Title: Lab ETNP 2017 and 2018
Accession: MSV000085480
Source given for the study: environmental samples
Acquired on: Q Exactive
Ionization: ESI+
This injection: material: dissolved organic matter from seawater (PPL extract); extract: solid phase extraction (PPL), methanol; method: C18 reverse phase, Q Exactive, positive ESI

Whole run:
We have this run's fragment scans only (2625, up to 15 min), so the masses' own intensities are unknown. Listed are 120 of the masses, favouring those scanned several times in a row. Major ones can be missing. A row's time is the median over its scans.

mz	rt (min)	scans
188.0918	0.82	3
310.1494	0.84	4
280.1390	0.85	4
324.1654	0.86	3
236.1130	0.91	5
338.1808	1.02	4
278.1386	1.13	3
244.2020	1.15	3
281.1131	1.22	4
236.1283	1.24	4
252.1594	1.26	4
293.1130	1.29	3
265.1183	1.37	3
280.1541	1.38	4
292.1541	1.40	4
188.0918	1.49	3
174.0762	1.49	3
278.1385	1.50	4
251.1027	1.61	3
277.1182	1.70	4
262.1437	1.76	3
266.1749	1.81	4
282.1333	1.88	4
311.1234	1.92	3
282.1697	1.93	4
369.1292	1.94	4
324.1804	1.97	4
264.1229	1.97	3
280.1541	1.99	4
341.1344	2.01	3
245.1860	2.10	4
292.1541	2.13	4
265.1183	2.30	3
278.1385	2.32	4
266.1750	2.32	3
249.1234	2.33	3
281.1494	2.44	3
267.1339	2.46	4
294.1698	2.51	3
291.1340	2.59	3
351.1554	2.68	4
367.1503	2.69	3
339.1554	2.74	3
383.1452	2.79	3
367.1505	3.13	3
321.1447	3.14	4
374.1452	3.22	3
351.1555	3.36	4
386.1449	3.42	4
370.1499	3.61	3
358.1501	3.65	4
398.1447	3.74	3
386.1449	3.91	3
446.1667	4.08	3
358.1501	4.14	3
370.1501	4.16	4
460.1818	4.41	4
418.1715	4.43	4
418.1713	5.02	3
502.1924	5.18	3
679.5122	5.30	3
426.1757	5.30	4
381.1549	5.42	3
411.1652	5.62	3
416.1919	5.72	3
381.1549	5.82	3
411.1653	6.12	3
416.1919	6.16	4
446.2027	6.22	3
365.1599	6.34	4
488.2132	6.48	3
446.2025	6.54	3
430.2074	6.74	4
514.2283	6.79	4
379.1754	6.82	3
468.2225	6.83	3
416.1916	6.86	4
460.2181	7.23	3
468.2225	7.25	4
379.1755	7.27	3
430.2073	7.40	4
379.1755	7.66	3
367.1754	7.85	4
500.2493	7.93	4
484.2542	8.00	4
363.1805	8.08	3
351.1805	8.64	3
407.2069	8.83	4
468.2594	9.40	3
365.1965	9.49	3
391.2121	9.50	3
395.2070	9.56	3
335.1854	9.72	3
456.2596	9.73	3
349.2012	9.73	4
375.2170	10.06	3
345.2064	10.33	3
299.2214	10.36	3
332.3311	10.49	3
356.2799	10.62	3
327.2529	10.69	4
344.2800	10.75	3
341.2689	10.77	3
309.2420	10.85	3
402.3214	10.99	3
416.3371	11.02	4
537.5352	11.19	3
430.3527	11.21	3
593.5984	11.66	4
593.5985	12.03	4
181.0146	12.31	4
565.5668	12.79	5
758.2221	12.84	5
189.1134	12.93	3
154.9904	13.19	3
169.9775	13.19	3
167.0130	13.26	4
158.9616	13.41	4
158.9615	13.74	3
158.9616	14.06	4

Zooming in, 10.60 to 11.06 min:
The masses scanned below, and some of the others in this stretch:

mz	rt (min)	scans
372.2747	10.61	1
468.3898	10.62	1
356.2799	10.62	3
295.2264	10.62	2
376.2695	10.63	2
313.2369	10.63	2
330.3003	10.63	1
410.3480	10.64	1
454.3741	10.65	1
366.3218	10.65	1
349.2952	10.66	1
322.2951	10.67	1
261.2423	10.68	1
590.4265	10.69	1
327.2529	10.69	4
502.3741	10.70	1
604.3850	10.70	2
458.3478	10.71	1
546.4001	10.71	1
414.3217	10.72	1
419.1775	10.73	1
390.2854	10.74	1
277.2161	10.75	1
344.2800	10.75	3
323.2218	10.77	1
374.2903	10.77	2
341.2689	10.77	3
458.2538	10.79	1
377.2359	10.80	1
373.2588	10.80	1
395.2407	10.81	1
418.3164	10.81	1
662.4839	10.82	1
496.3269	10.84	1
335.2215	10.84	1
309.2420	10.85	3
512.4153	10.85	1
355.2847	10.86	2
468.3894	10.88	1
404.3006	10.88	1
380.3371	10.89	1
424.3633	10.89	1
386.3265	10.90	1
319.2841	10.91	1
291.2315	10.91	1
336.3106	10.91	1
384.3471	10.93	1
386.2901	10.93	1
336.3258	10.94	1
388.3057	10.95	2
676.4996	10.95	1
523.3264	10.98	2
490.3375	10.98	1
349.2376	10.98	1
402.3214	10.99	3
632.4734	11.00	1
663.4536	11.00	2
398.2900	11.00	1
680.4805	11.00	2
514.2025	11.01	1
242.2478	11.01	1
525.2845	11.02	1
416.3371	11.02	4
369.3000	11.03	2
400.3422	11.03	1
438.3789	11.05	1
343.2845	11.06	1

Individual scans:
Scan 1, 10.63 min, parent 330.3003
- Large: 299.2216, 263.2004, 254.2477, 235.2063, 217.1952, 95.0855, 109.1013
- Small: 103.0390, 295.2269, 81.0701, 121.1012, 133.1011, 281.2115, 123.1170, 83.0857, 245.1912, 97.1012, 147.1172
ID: Best ion formula, uncertain: C19H40NO3+. (p = 0.82).
Peak formulas, by exact mass:
  m/z 254.2477 C16H32NO+
  m/z 235.2063 C16H27O+
  m/z 217.1952 C16H25+
  m/z 147.1172 C11H15+
  m/z 133.1011 C10H13+
  m/z 123.1170 C9H15+
  m/z 121.1012 C9H13+
  m/z 109.1013 C8H13+
  m/z 103.0390 C4H7O3+
  m/z 97.1012 C7H13+
  m/z 95.0855 C7H11+
  m/z 83.0857 C6H11+
  m/z 81.0701 C6H9+

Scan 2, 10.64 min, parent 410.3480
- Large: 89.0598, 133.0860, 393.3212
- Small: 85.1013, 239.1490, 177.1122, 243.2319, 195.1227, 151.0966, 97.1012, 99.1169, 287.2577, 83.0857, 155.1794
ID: [M+NH4]+ of C21H44O6; a weak lead is 2-[2-[2-[2-(2-undecoxyethoxy)ethoxy]ethoxy]ethoxy]ethanol, CCCCCCCCCCCOCCOCCOCCOCCOCCO or something close to it. (p = 0.66). Likely class: Organooxygen compounds.
Peak formulas, by exact mass:
  m/z 393.3212 C21H45O6+
  m/z 239.1490 C10H23O6+
  m/z 195.1227 C8H19O5+
  m/z 151.0966 C6H15O4+
  m/z 97.1012 C7H13+
  m/z 85.1013 C6H13+

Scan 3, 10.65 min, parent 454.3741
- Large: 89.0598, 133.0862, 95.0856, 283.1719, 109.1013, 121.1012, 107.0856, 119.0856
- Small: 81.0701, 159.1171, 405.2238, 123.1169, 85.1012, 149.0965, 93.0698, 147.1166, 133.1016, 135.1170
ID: [M+NH4]+ of C23H48O7; a weak lead is CCCCCCCCCCCOCCOCCOCCOCCOCCOCCO or something close to it. (p = 0.61). Likely class: Organooxygen compounds. A better scan would help confirm this.
Peak formulas, by exact mass:
  m/z 159.1171 C12H15+
  m/z 149.0965 C10H13O+
  m/z 147.1166 C11H15+
  m/z 135.1170 C10H15+
  m/z 133.1016 C10H13+
  m/z 133.0862 C6H13O3+
  m/z 123.1169 C9H15+
  m/z 121.1012 C9H13+
  m/z 119.0856 C9H11+
  m/z 109.1013 C8H13+
  m/z 107.0856 C8H11+
  m/z 95.0856 C7H11+
  m/z 93.0698 C7H9+
  m/z 89.0598 C4H9O2+
  m/z 85.1012 C6H13+
  m/z 81.0701 C6H9+

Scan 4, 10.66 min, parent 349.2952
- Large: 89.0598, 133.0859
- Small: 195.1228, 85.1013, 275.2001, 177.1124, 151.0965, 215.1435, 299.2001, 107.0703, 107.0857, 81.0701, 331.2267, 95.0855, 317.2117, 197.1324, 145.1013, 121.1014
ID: [M+H]+ of C19H40O5; a weak lead is 2-[2-[2-(2-undecoxyethoxy)ethoxy]ethoxy]ethanol, CCCCCCCCCCCOCCOCCOCCOCCO or something close to it. (p = 0.53). Likely class: Organooxygen compounds.
Peak formulas, by exact mass:
  m/z 195.1228 C8H19O5+
  m/z 151.0965 C6H15O4+
  m/z 145.1013 C11H13+
  m/z 121.1014 C9H13+
  m/z 107.0857 C8H11+
  m/z 107.0703 C4H11O3+
  m/z 95.0855 C7H11+
  m/z 85.1013 C6H13+
  m/z 81.0701 C6H9+

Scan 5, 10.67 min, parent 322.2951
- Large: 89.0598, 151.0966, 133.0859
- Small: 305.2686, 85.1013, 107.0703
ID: [M+NH4]+ of C17H36O4; a weak lead is 2-[2-(2-undecoxyethoxy)ethoxy]ethanol, CCCCCCCCCCCOCCOCCOCCO or something close to it. (p = 0.69). Likely class: Organooxygen compounds.
Peak formulas, by exact mass:
  m/z 305.2686 C17H37O4+
  m/z 151.0966 C6H15O4+
  m/z 107.0703 C4H11O3+
  m/z 85.1013 C6H13+

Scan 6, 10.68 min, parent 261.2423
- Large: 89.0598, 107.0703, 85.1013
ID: Likely 2-(2-undecoxyethoxy)ethanol, CCCCCCCCCCCOCCOCCO or a close isomer (C15H32O3, [M+H]+). (p = 0.72). Likely class: Organooxygen compounds.
Peak formulas, by exact mass:
  m/z 107.0703 C4H11O3+
  m/z 85.1013 C6H13+

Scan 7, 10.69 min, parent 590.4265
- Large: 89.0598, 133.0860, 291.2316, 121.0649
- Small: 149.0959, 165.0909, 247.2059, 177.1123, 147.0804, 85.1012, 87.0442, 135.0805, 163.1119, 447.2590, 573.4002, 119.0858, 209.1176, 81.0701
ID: [M+NH4]+ of C31H56O9; a weak lead is CCCCCCCCCc1ccc(OCCOCCOCCOCCOCCOCCOCCOCCO)cc1 or something close to it. (p = 0.52). Likely class: Phenol ethers.
Possible structures for C31H56O9 [M+NH4]+ (probability):
  CCCCCCCCCc1ccc(OCCOCCOCCOCCOCCOCCOCCOCCO)cc1: 0.30
  CCCCCCC(C)(C)c1ccc(OCCOCCOCCOCCOCCOCCOCCOCCO)cc1: 0.20
  other: 0.50
Peak formulas, by exact mass:
  m/z 573.4002 C31H57O9+
  m/z 447.2590 C22H39O9+
  m/z 291.2316 C19H31O2+
  m/z 247.2059 C17H27O+
  m/z 209.1176 C12H17O3+
  m/z 165.0909 C10H13O2+
  m/z 163.1119 C11H15O+
  m/z 149.0959 C10H13O+
  m/z 147.0804 C10H11O+
  m/z 135.0805 C9H11O+
  m/z 121.0649 C8H9O+
  m/z 119.0858 C9H11+
  m/z 87.0442 C4H7O2+
  m/z 85.1012 C6H13+
  m/z 81.0701 C6H9+

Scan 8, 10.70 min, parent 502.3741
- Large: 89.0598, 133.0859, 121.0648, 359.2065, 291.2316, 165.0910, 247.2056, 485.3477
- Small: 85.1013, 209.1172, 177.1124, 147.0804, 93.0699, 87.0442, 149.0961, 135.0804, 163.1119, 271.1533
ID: C27H52NO7+; most likely C27H48O7 as [M+NH4]+. No structure assigned. (p = 1.00). Likely class: Benzene and substituted derivatives.
Possible structures for C27H48O7 [M+NH4]+ (probability):
  CCCCCCC(C)(C)c1ccc(OCCOCCOCCOCCOCCOCCO)cc1: 0.21
  CCCCCCCCCc1ccc(OCCOCCOCCOCCOCCOCCO)cc1: 0.14
  other: 0.65
Peak formulas, by exact mass:
  m/z 485.3477 C27H49O7+
  m/z 359.2065 C18H31O7+
  m/z 271.1533 C14H23O5+
  m/z 247.2056 C17H27O+
  m/z 209.1172 C12H17O3+
  m/z 165.0910 C10H13O2+
  m/z 163.1119 C11H15O+
  m/z 149.0961 C10H13O+
  m/z 147.0804 C10H11O+
  m/z 135.0804 C9H11O+
  m/z 121.0648 C8H9O+
  m/z 93.0699 C7H9+
  m/z 87.0442 C4H7O2+
  m/z 85.1013 C6H13+

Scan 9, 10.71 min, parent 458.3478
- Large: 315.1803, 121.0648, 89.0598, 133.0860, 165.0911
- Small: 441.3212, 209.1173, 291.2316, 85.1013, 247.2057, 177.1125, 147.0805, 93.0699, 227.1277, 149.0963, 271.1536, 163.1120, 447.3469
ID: C25H48NO6+; most likely C25H44O6 as [M+NH4]+. No structure assigned. (p = 1.00). Likely class: Benzene and substituted derivatives.
Possible structures for C25H44O6 [M+NH4]+ (probability):
  CCCCCCC(C)(C)c1ccc(OCCOCCOCCOCCOCCO)cc1: 0.28
  CCCCCCCCCc1ccc(OCCOCCOCCOCCOCCO)cc1: 0.14
  other: 0.58
Peak formulas, by exact mass:
  m/z 441.3212 C25H45O6+
  m/z 315.1803 C16H27O6+
  m/z 271.1536 C14H23O5+
  m/z 247.2057 C17H27O+
  m/z 227.1277 C12H19O4+
  m/z 209.1173 C12H17O3+
  m/z 165.0911 C10H13O2+
  m/z 163.1120 C11H15O+
  m/z 149.0963 C10H13O+
  m/z 147.0805 C10H11O+
  m/z 121.0648 C8H9O+
  m/z 93.0699 C7H9+
  m/z 85.1013 C6H13+

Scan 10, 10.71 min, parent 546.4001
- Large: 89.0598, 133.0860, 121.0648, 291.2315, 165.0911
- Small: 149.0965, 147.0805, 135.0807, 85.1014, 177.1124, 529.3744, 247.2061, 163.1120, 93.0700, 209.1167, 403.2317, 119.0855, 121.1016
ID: [M+NH4]+ of C29H52O8; a weak lead is CCCCCCCCCc1ccc(OCCOCCOCCOCCOCCOCCOCCO)cc1 or something close to it. (p = 0.52).
Possible structures for C29H52O8 [M+NH4]+ (probability):
  CCCCCCCCCc1ccc(OCCOCCOCCOCCOCCOCCOCCO)cc1: 0.21
  CCCCCCC(C)(C)c1ccc(OCCOCCOCCOCCOCCOCCOCCO)cc1: 0.11
  CCCCCCCCCc1ccccc1OCCOCCOCCOCCOCCOCCOCCO: 0.05
  CCC(C)CCC(CC)c1ccc(OCCOCCOCCOCCOCCOCCOCCO)cc1: 0.04
  other: 0.59
Peak formulas, by exact mass:
  m/z 529.3744 C29H53O8+
  m/z 403.2317 C20H35O8+
  m/z 291.2315 C19H31O2+
  m/z 247.2061 C17H27O+
  m/z 209.1167 C12H17O3+
  m/z 165.0911 C10H13O2+
  m/z 163.1120 C11H15O+
  m/z 149.0965 C10H13O+
  m/z 147.0805 C10H11O+
  m/z 135.0807 C9H11O+
  m/z 121.1016 C9H13+
  m/z 121.0648 C8H9O+
  m/z 119.0855 C9H11+
  m/z 93.0700 C7H9+
  m/z 85.1014 C6H13+

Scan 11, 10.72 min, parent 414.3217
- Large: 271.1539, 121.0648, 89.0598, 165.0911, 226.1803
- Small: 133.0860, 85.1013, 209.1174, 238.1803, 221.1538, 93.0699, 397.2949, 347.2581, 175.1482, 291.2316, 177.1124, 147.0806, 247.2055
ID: Ion formula C23H44NO5+; adduct and structure open. (p = 1.00).
Peak formulas, by exact mass:
  m/z 397.2949 C23H41O5+
  m/z 347.2581 C22H35O3+
  m/z 271.1539 C14H23O5+
  m/z 238.1803 C14H24NO2+
  m/z 226.1803 C13H24NO2+
  m/z 221.1538 C14H21O2+
  m/z 209.1174 C12H17O3+
  m/z 175.1482 C13H19+
  m/z 165.0911 C10H13O2+
  m/z 147.0806 C10H11O+
  m/z 121.0648 C8H9O+
  m/z 93.0699 C7H9+
  m/z 85.1013 C6H13+

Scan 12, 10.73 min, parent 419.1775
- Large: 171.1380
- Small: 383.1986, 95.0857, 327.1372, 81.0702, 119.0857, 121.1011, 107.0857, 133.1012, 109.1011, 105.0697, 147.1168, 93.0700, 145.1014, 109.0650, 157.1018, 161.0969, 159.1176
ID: By mass alone: 171.1380 C10H19O2+, 147.1168 C11H15+, 145.1014 C11H13+, 133.1012 C10H13+, 121.1011 C9H13+, 119.0857 C9H11+, 109.1011 C8H13+, 109.0650 C7H9O+, 107.0857 C8H11+, 105.0697 C8H9+, 95.0857 C7H11+, 93.0700 C7H9+, 81.0702 C6H9+.

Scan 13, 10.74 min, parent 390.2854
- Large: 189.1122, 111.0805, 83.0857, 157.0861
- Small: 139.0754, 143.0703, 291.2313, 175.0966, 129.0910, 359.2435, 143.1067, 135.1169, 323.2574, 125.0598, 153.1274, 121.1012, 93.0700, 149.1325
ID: C20H40NO6+; most likely C20H36O6 as [M+NH4]+. No structure assigned. (p = 0.88).
Peak formulas, by exact mass:
  m/z 359.2435 C19H35O6+
  m/z 291.2313 C19H31O2+
  m/z 189.1122 C9H17O4+
  m/z 175.0966 C8H15O4+
  m/z 157.0861 C8H13O3+
  m/z 153.1274 C10H17O+
  m/z 149.1325 C11H17+
  m/z 143.1067 C8H15O2+
  m/z 143.0703 C7H11O3+
  m/z 139.0754 C8H11O2+
  m/z 135.1169 C10H15+
  m/z 129.0910 C7H13O2+
  m/z 125.0598 C7H9O2+
  m/z 121.1012 C9H13+
  m/z 111.0805 C7H11O+
  m/z 93.0700 C7H9+
  m/z 83.0857 C6H11+

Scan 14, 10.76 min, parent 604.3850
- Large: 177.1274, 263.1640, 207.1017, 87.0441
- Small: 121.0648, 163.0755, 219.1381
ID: [M+NH4]+ of C34H50O8, probably Cc1cc(CCC(=O)OCCOCCOCCOC(=O)CCc2cc(C)c(O)c(C(C)(C)C)c2)cc(C(C)(C)C)c1O. (p = 0.85). Likely class: Benzene and substituted derivatives.
Possible structures for C34H50O8 [M+NH4]+ (probability):
  Cc1cc(CCC(=O)OCCOCCOCCOC(=O)CCc2cc(C)c(O)c(C(C)(C)C)c2)cc(C(C)(C)C)c1O: 0.85
  other: 0.15
Peak formulas, by exact mass:
  m/z 263.1640 C16H23O3+
  m/z 219.1381 C14H19O2+
  m/z 207.1017 C12H15O3+
  m/z 177.1274 C12H17O+
  m/z 163.0755 C10H11O2+
  m/z 121.0648 C8H9O+
  m/z 87.0441 C4H7O2+

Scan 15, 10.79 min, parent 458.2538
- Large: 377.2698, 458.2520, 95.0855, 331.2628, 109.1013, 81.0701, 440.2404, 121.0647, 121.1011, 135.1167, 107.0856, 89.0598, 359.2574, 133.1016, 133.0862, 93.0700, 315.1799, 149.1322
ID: Ion formula C26H36NO6+; adduct and structure open. (p = 0.99).
Peak formulas, by exact mass:
  m/z 458.2520 C26H36NO6+ precursor
  m/z 359.2574 C23H35O3+
  m/z 315.1799 C16H27O6+
  m/z 149.1322 C11H17+
  m/z 135.1167 C10H15+
  m/z 133.1016 C10H13+
  m/z 121.1011 C9H13+
  m/z 121.0647 C8H9O+
  m/z 109.1013 C8H13+
  m/z 107.0856 C8H11+
  m/z 95.0855 C7H11+
  m/z 93.0700 C7H9+
  m/z 81.0701 C6H9+

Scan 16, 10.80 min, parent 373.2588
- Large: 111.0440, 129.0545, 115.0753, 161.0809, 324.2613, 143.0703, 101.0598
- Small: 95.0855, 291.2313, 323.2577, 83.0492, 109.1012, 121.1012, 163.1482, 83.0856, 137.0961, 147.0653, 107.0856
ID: Comes out with scan 13, and together they fit one molecule, C20H36O6, as [M+NH4]+ there and [M+H]+ here. That would make the ion C20H37O6+.
Peak formulas, by exact mass:
  m/z 291.2313 C19H31O2+
  m/z 163.1482 C12H19+
  m/z 161.0809 C7H13O4+
  m/z 147.0653 C6H11O4+
  m/z 143.0703 C7H11O3+
  m/z 137.0961 C9H13O+
  m/z 129.0545 C6H9O3+
  m/z 121.1012 C9H13+
  m/z 115.0753 C6H11O2+
  m/z 111.0440 C6H7O2+
  m/z 109.1012 C8H13+
  m/z 107.0856 C8H11+
  m/z 101.0598 C5H9O2+
  m/z 95.0855 C7H11+
  m/z 83.0856 C6H11+
  m/z 83.0492 C5H7O+

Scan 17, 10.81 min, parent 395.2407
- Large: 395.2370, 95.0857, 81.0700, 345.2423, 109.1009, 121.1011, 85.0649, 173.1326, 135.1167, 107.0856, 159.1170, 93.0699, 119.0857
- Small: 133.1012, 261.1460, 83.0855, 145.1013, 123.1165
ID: Elutes with scan 13, and the two masses fit one molecule, C20H36O6, as [M+NH4]+ there and [M+Na]+ here. So this ion is probably C20H36NaO6+.
Peak formulas, by exact mass:
  m/z 395.2370 C20H36NaO6+ precursor
  m/z 261.1460 C14H22NaO3+
  m/z 173.1326 C13H17+
  m/z 159.1170 C12H15+
  m/z 145.1013 C11H13+
  m/z 135.1167 C10H15+
  m/z 133.1012 C10H13+
  m/z 123.1165 C9H15+
  m/z 121.1011 C9H13+
  m/z 119.0857 C9H11+
  m/z 109.1009 C8H13+
  m/z 107.0856 C8H11+
  m/z 95.0857 C7H11+
  m/z 93.0699 C7H9+
  m/z 85.0649 C5H9O+
  m/z 83.0855 C6H11+
  m/z 81.0700 C6H9+

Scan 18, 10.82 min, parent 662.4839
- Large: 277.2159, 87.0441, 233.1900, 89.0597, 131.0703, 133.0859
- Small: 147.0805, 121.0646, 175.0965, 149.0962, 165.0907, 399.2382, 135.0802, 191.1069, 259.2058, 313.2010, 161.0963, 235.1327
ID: C35H68NO10+; most likely C35H64O10 as [M+NH4]+. No structure assigned. (p = 0.95).
Peak formulas, by exact mass:
  m/z 313.2010 C17H29O5+
  m/z 277.2159 C18H29O2+
  m/z 259.2058 C18H27O+
  m/z 235.1327 C14H19O3+
  m/z 233.1900 C16H25O+
  m/z 191.1069 C12H15O2+
  m/z 175.0965 C8H15O4+
  m/z 165.0907 C10H13O2+
  m/z 161.0963 C11H13O+
  m/z 149.0962 C10H13O+
  m/z 147.0805 C10H11O+
  m/z 135.0802 C9H11O+
  m/z 131.0703 C6H11O3+
  m/z 121.0646 C8H9O+
  m/z 87.0441 C4H7O2+

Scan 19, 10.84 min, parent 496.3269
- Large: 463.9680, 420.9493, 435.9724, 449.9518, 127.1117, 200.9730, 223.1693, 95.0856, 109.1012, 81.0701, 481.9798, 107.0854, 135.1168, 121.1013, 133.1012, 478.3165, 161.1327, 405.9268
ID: Ion formula C27H46NO7+; adduct and structure open. A better scan would help confirm this. (p = 0.94).
Peak formulas, by exact mass:
  m/z 478.3165 C27H44NO6+
  m/z 223.1693 C14H23O2+
  m/z 161.1327 C12H17+
  m/z 135.1168 C10H15+
  m/z 133.1012 C10H13+
  m/z 127.1117 C8H15O+
  m/z 121.1013 C9H13+
  m/z 109.1012 C8H13+
  m/z 107.0854 C8H11+
  m/z 95.0856 C7H11+
  m/z 81.0701 C6H9+

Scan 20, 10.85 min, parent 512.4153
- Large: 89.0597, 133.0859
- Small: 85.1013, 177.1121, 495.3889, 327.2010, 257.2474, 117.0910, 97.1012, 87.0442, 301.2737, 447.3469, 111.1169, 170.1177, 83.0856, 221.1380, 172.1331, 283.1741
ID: Likely Dodecylheptaglycol, CCCCCCCCCCCCOCCOCCOCCOCCOCCOCCOCCO or a close isomer (C26H54O8, [M+NH4]+). (p = 0.70). Likely class: Organooxygen compounds.
Peak formulas, by exact mass:
  m/z 495.3889 C26H55O8+
  m/z 327.2010 C14H31O8+
  m/z 257.2474 C16H33O2+
  m/z 177.1121 C8H17O4+
  m/z 133.0859 C6H13O3+
  m/z 117.0910 C6H13O2+
  m/z 97.1012 C7H13+
  m/z 89.0597 C4H9O2+
  m/z 87.0442 C4H7O2+
  m/z 85.1013 C6H13+

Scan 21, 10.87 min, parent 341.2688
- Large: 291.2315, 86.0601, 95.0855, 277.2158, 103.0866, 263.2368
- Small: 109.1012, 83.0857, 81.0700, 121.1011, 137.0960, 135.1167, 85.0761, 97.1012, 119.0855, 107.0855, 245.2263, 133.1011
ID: C20H37O4+; most likely C20H36O4 as [M+H]+. No structure assigned. (p = 0.81).
Peak formulas, by exact mass:
  m/z 291.2315 C19H31O2+
  m/z 277.2158 C18H29O2+
  m/z 263.2368 C18H31O+
  m/z 245.2263 C18H29+
  m/z 137.0960 C9H13O+
  m/z 135.1167 C10H15+
  m/z 133.1011 C10H13+
  m/z 121.1011 C9H13+
  m/z 119.0855 C9H11+
  m/z 109.1012 C8H13+
  m/z 107.0855 C8H11+
  m/z 97.1012 C7H13+
  m/z 95.0855 C7H11+
  m/z 83.0857 C6H11+
  m/z 81.0700 C6H9+

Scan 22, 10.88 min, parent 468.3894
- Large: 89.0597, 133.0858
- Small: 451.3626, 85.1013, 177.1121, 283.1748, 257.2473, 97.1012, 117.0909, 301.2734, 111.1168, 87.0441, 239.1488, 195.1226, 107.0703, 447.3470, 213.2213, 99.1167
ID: C24H54NO7+; most likely C24H50O7 as [M+NH4]+. No structure assigned. (p = 0.82). Likely class: Organooxygen compounds.
Possible structures for C24H50O7 [M+NH4]+ (probability):
  Hexaethylene glycol monododecyl ether, CCCCCCCCCCCCOCCOCCOCCOCCOCCOCCO: 0.38
  CCCCCCCCCCC(C)OCCOCCOCCOCCOCCOCCO (in silico): 0.05
  other: 0.57
Peak formulas, by exact mass:
  m/z 451.3626 C24H51O7+
  m/z 283.1748 C12H27O7+
  m/z 257.2473 C16H33O2+
  m/z 85.1013 C6H13+

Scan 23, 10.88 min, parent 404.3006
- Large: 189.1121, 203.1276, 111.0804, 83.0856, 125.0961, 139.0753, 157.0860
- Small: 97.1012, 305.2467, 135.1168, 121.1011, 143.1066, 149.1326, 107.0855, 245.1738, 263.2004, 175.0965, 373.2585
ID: C21H42NO6+; most likely C21H38O6 as [M+NH4]+. No structure assigned. (p = 0.90).
Peak formulas, by exact mass:
  m/z 373.2585 C20H37O6+
  m/z 305.2467 C20H33O2+
  m/z 245.1738 C13H25O4+
  m/z 203.1276 C10H19O4+
  m/z 189.1121 C9H17O4+
  m/z 175.0965 C8H15O4+
  m/z 157.0860 C8H13O3+
  m/z 149.1326 C11H17+
  m/z 143.1066 C8H15O2+
  m/z 139.0753 C8H11O2+
  m/z 135.1168 C10H15+
  m/z 125.0961 C8H13O+
  m/z 121.1011 C9H13+
  m/z 111.0804 C7H11O+
  m/z 107.0855 C8H11+
  m/z 97.1012 C7H13+
  m/z 83.0856 C6H11+

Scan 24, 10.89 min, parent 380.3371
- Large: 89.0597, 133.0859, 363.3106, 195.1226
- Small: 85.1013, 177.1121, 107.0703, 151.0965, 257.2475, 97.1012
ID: Likely 3,6,9,12-Tetraoxatetracosan-1-ol, CCCCCCCCCCCCOCCOCCOCCOCCO or a close isomer (C20H42O5, [M+NH4]+). (p = 0.83). Likely class: Organooxygen compounds.
Peak formulas, by exact mass:
  m/z 363.3106 C20H43O5+
  m/z 195.1226 C8H19O5+
  m/z 151.0965 C6H15O4+
  m/z 107.0703 C4H11O3+
  m/z 85.1013 C6H13+

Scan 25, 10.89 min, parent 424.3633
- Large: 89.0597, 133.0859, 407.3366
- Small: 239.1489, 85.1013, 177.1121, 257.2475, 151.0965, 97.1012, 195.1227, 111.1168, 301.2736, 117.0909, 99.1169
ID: Likely Laureth-5, CCCCCCCCCCCCOCCOCCOCCOCCOCCO or a close isomer (C22H46O6, [M+NH4]+). (p = 0.82). Likely class: Organooxygen compounds.
Peak formulas, by exact mass:
  m/z 407.3366 C22H47O6+
  m/z 239.1489 C10H23O6+
  m/z 151.0965 C6H15O4+
  m/z 85.1013 C6H13+

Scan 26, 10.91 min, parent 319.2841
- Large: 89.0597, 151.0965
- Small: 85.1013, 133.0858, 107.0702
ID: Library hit: Triethylene Glycol Monododecyl Ether; C18H38O4; [M+H]+; CCCCCCCCCCCCOCCOCCOCCO. Chain isomers are possible.
Peak formulas, by exact mass:
  m/z 151.0965 C6H15O4+
  m/z 107.0702 C4H11O3+
  m/z 85.1013 C6H13+

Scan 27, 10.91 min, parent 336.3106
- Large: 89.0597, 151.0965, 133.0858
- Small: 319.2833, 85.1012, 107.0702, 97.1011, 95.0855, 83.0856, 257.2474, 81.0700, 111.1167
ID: Comes out with scan 26, and the two masses fit one molecule, C18H38O4, as [M+H]+ there and [M+NH4]+ here. Likely Triethylene Glycol Monododecyl Ether, CCCCCCCCCCCCOCCOCCOCCO or a close isomer (C18H38O4, [M+NH4]+). (p = 0.72). Likely class: Organooxygen compounds.
Peak formulas, by exact mass:
  m/z 319.2833 C18H39O4+
  m/z 151.0965 C6H15O4+
  m/z 107.0702 C4H11O3+
  m/z 85.1012 C6H13+

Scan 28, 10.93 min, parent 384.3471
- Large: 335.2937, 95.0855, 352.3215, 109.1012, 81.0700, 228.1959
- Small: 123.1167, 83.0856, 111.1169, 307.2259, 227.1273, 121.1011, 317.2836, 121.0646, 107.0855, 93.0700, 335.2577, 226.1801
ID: C23H46NO3+; most likely C23H45NO3 as [M+H]+. No structure assigned. (p = 0.73).
Peak formulas, by exact mass:
  m/z 352.3215 C22H42NO2+
  m/z 335.2937 C22H39O2+
  m/z 317.2836 C22H37O+
  m/z 228.1959 C13H26NO2+
  m/z 226.1801 C13H24NO2+
  m/z 123.1167 C9H15+
  m/z 121.1011 C9H13+
  m/z 121.0646 C8H9O+
  m/z 111.1169 C8H15+
  m/z 109.1012 C8H13+
  m/z 107.0855 C8H11+
  m/z 95.0855 C7H11+
  m/z 93.0700 C7H9+
  m/z 83.0856 C6H11+
  m/z 81.0700 C6H9+

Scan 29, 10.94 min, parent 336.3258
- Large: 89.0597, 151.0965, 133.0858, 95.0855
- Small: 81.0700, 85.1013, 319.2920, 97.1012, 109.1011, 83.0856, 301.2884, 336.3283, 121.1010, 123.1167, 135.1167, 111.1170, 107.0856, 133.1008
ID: Ion formula C22H42NO+; adduct and structure open. Possibly formed in the source. Much of the strong signal is not assigned to this ion.

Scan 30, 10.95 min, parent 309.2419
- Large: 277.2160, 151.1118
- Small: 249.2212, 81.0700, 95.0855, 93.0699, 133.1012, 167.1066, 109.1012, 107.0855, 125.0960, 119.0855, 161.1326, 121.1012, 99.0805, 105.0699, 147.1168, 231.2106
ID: Probably FA 18:3;O methyl ester, C19H32O3, as [M+H]+. (p = 0.74).
Peak formulas, by exact mass:
  m/z 277.2160 C18H29O2+
  m/z 249.2212 C17H29O+
  m/z 231.2106 C17H27+
  m/z 167.1066 C10H15O2+
  m/z 161.1326 C12H17+
  m/z 151.1118 C10H15O+
  m/z 147.1168 C11H15+
  m/z 133.1012 C10H13+
  m/z 125.0960 C8H13O+
  m/z 121.1012 C9H13+
  m/z 119.0855 C9H11+
  m/z 109.1012 C8H13+
  m/z 107.0855 C8H11+
  m/z 105.0699 C8H9+
  m/z 99.0805 C6H11O+
  m/z 95.0855 C7H11+
  m/z 93.0699 C7H9+
  m/z 81.0700 C6H9+

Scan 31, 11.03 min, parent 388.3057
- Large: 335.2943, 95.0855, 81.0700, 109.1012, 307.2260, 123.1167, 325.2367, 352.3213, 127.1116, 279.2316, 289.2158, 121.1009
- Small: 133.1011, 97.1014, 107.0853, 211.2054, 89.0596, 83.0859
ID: Best ion formula, uncertain: C21H42NO5+. A better scan would help confirm this. (p = 0.86).
Peak formulas, by exact mass:
  m/z 325.2367 C19H33O4+
  m/z 307.2260 C19H31O3+
  m/z 289.2158 C19H29O2+
  m/z 279.2316 C18H31O2+
  m/z 211.2054 C14H27O+
  m/z 133.1011 C10H13+
  m/z 127.1116 C8H15O+
  m/z 123.1167 C9H15+
  m/z 121.1009 C9H13+
  m/z 109.1012 C8H13+
  m/z 107.0853 C8H11+
  m/z 97.1014 C7H13+
  m/z 95.0855 C7H11+
  m/z 83.0859 C6H11+
  m/z 81.0700 C6H9+

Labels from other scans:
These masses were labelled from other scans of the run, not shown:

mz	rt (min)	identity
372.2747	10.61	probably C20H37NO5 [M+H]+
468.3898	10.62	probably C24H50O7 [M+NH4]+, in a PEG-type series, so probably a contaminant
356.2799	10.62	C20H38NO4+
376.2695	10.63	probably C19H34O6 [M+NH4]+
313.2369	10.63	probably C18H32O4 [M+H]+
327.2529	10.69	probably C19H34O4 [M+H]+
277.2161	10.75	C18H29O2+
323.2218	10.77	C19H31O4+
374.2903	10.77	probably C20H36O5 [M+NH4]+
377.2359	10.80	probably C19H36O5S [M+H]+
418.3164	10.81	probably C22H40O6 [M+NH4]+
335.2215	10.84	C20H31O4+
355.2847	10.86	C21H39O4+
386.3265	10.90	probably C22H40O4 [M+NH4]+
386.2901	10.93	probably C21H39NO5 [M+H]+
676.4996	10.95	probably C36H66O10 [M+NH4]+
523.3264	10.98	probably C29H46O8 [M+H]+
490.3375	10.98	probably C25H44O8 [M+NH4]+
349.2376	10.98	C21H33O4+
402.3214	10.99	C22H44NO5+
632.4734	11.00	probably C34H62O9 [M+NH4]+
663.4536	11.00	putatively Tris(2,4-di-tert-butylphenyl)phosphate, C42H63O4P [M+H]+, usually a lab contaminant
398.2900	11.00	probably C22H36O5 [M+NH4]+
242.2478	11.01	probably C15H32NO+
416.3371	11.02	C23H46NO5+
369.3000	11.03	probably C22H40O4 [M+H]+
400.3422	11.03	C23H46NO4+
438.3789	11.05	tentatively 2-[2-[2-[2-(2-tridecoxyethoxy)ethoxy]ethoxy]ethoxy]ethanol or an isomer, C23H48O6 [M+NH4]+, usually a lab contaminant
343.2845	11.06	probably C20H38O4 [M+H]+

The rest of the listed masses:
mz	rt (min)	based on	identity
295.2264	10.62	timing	probably [M+H-H2O]+ of the molecule that gives 313.2369 (C18H32O4)
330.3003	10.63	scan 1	tentatively C19H40NO3+
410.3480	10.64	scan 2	tentatively 2-[2-[2-[2-(2-undecoxyethoxy)ethoxy]ethoxy]ethoxy]ethanol or an isomer, C21H44O6 [M+NH4]+, usually a lab contaminant
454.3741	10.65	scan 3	tentatively CCCCCCCCCCCOCCOCCOCCOCCOCCOCCO or an isomer, C23H48O7 [M+NH4]+, usually a lab contaminant
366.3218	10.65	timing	probably [M+NH4]+ of the molecule that gives 349.2952 (C19H40O5), usually a lab contaminant
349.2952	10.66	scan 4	tentatively 2-[2-[2-(2-undecoxyethoxy)ethoxy]ethoxy]ethanol or an isomer, C19H40O5 [M+H]+, usually a lab contaminant
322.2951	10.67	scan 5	tentatively 2-[2-(2-undecoxyethoxy)ethoxy]ethanol or an isomer, C17H36O4 [M+NH4]+, usually a lab contaminant
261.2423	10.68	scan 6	likely 2-(2-undecoxyethoxy)ethanol or an isomer, C15H32O3 [M+H]+, usually a lab contaminant
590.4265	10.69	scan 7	tentatively CCCCCCCCCc1ccc(OCCOCCOCCOCCOCCOCCOCCOCCO)cc1 or an isomer, C31H56O9 [M+NH4]+, usually a lab contaminant
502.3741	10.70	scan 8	probably C27H48O7 [M+NH4]+, in a PEG-type series, so probably a contaminant
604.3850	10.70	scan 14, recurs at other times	likely Cc1cc(CCC(=O)OCCOCCOCCOC(=O)CCc2cc(C)c(O)c(C(C)(C)C)c2)cc(C(C)(C)C)c1O, C34H50O8 [M+NH4]+, usually a lab contaminant (perhaps background, or a peak's tail)
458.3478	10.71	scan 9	probably C25H44O6 [M+NH4]+, in a PEG-type series, so probably a contaminant
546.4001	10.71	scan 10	tentatively CCCCCCCCCc1ccc(OCCOCCOCCOCCOCCOCCOCCO)cc1 or an isomer, C29H52O8 [M+NH4]+, usually a lab contaminant
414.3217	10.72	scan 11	C23H44NO5+, in a PEG-type series, so probably a contaminant
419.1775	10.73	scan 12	unknown
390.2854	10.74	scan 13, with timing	probably [M+NH4]+ of the molecule that gives 373.2588 (C20H36O6)
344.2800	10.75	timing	probably [M+NH4]+ of the molecule that gives 327.2529 (C19H34O4)
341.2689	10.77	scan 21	probably C20H36O4 [M+H]+
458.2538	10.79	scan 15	C26H36NO6+
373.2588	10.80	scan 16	probably C20H36O6 [M+H]+
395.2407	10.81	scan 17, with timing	probably [M+Na]+ of the molecule that gives 373.2588 (C20H36O6)
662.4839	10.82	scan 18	probably C35H64O10 [M+NH4]+
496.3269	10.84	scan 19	probably C27H46NO7+
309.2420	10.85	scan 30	likely FA 18:3;O methyl ester, C19H32O3 [M+H]+
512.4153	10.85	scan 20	likely Dodecylheptaglycol or an isomer, C26H54O8 [M+NH4]+, usually a lab contaminant
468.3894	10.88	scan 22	probably C24H50O7 [M+NH4]+, in a PEG-type series, so probably a contaminant
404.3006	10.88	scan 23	probably C21H38O6 [M+NH4]+
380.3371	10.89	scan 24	likely 3,6,9,12-Tetraoxatetracosan-1-ol or an isomer, C20H42O5 [M+NH4]+, usually a lab contaminant
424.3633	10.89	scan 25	likely Laureth-5 or an isomer, C22H46O6 [M+NH4]+, usually a lab contaminant
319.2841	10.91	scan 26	putatively Triethylene Glycol Monododecyl Ether or an isomer, C18H38O4 [M+H]+, usually a lab contaminant
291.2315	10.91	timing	probably [M+H-H2O]+ of the molecule that gives 309.2420 (likely FA 18:3;O methyl ester)
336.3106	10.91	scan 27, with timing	probably [M+NH4]+ of the molecule that gives 319.2841 (putatively Triethylene Glycol Monododecyl Ether or an isomer), usually a lab contaminant
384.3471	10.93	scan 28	probably C23H45NO3 [M+H]+
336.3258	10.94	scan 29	probably C22H42NO+ (the spectrum may be mixed)
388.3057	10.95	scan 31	tentatively C21H42NO5+
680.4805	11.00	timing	probably [M+NH4]+ of the molecule that gives 663.4536 (putatively Tris(2,4-di-tert-butylphenyl)phosphate), usually a lab contaminant
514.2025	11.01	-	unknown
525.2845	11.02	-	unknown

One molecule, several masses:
- At 10.63 min, 2 masses probably come from one molecule, C18H32O4: 313.2369 [M+H]+ and 295.2264 [M+H-H2O]+.
- At 10.66 min, 2 masses probably come from one molecule, tentatively 2-[2-[2-(2-undecoxyethoxy)ethoxy]ethoxy]ethanol or an isomer (C19H40O5), usually a lab contaminant: 349.2952 [M+H]+ and 366.3218 [M+NH4]+.
- At 10.69 min, 2 masses probably come from one molecule, C19H34O4: 327.2529 [M+H]+ and 344.2800 [M+NH4]+.
- At 10.80 min, 3 masses probably come from one molecule, C20H36O6: 373.2588 [M+H]+, 395.2407 [M+Na]+ and 390.2854 [M+NH4]+.
- At 10.85 min, 2 masses probably come from one molecule, likely FA 18:3;O methyl ester (C19H32O3): 309.2420 [M+H]+ and 291.2315 [M+H-H2O]+.
- At 10.91 min, 2 masses probably come from one molecule, putatively Triethylene Glycol Monododecyl Ether or an isomer (C18H38O4), usually a lab contaminant: 319.2841 [M+H]+ and 336.3106 [M+NH4]+.
- At 11.00 min, 2 masses probably come from one molecule, putatively Tris(2,4-di-tert-butylphenyl)phosphate (C42H63O4P), usually a lab contaminant: 663.4536 [M+H]+ and 680.4805 [M+NH4]+.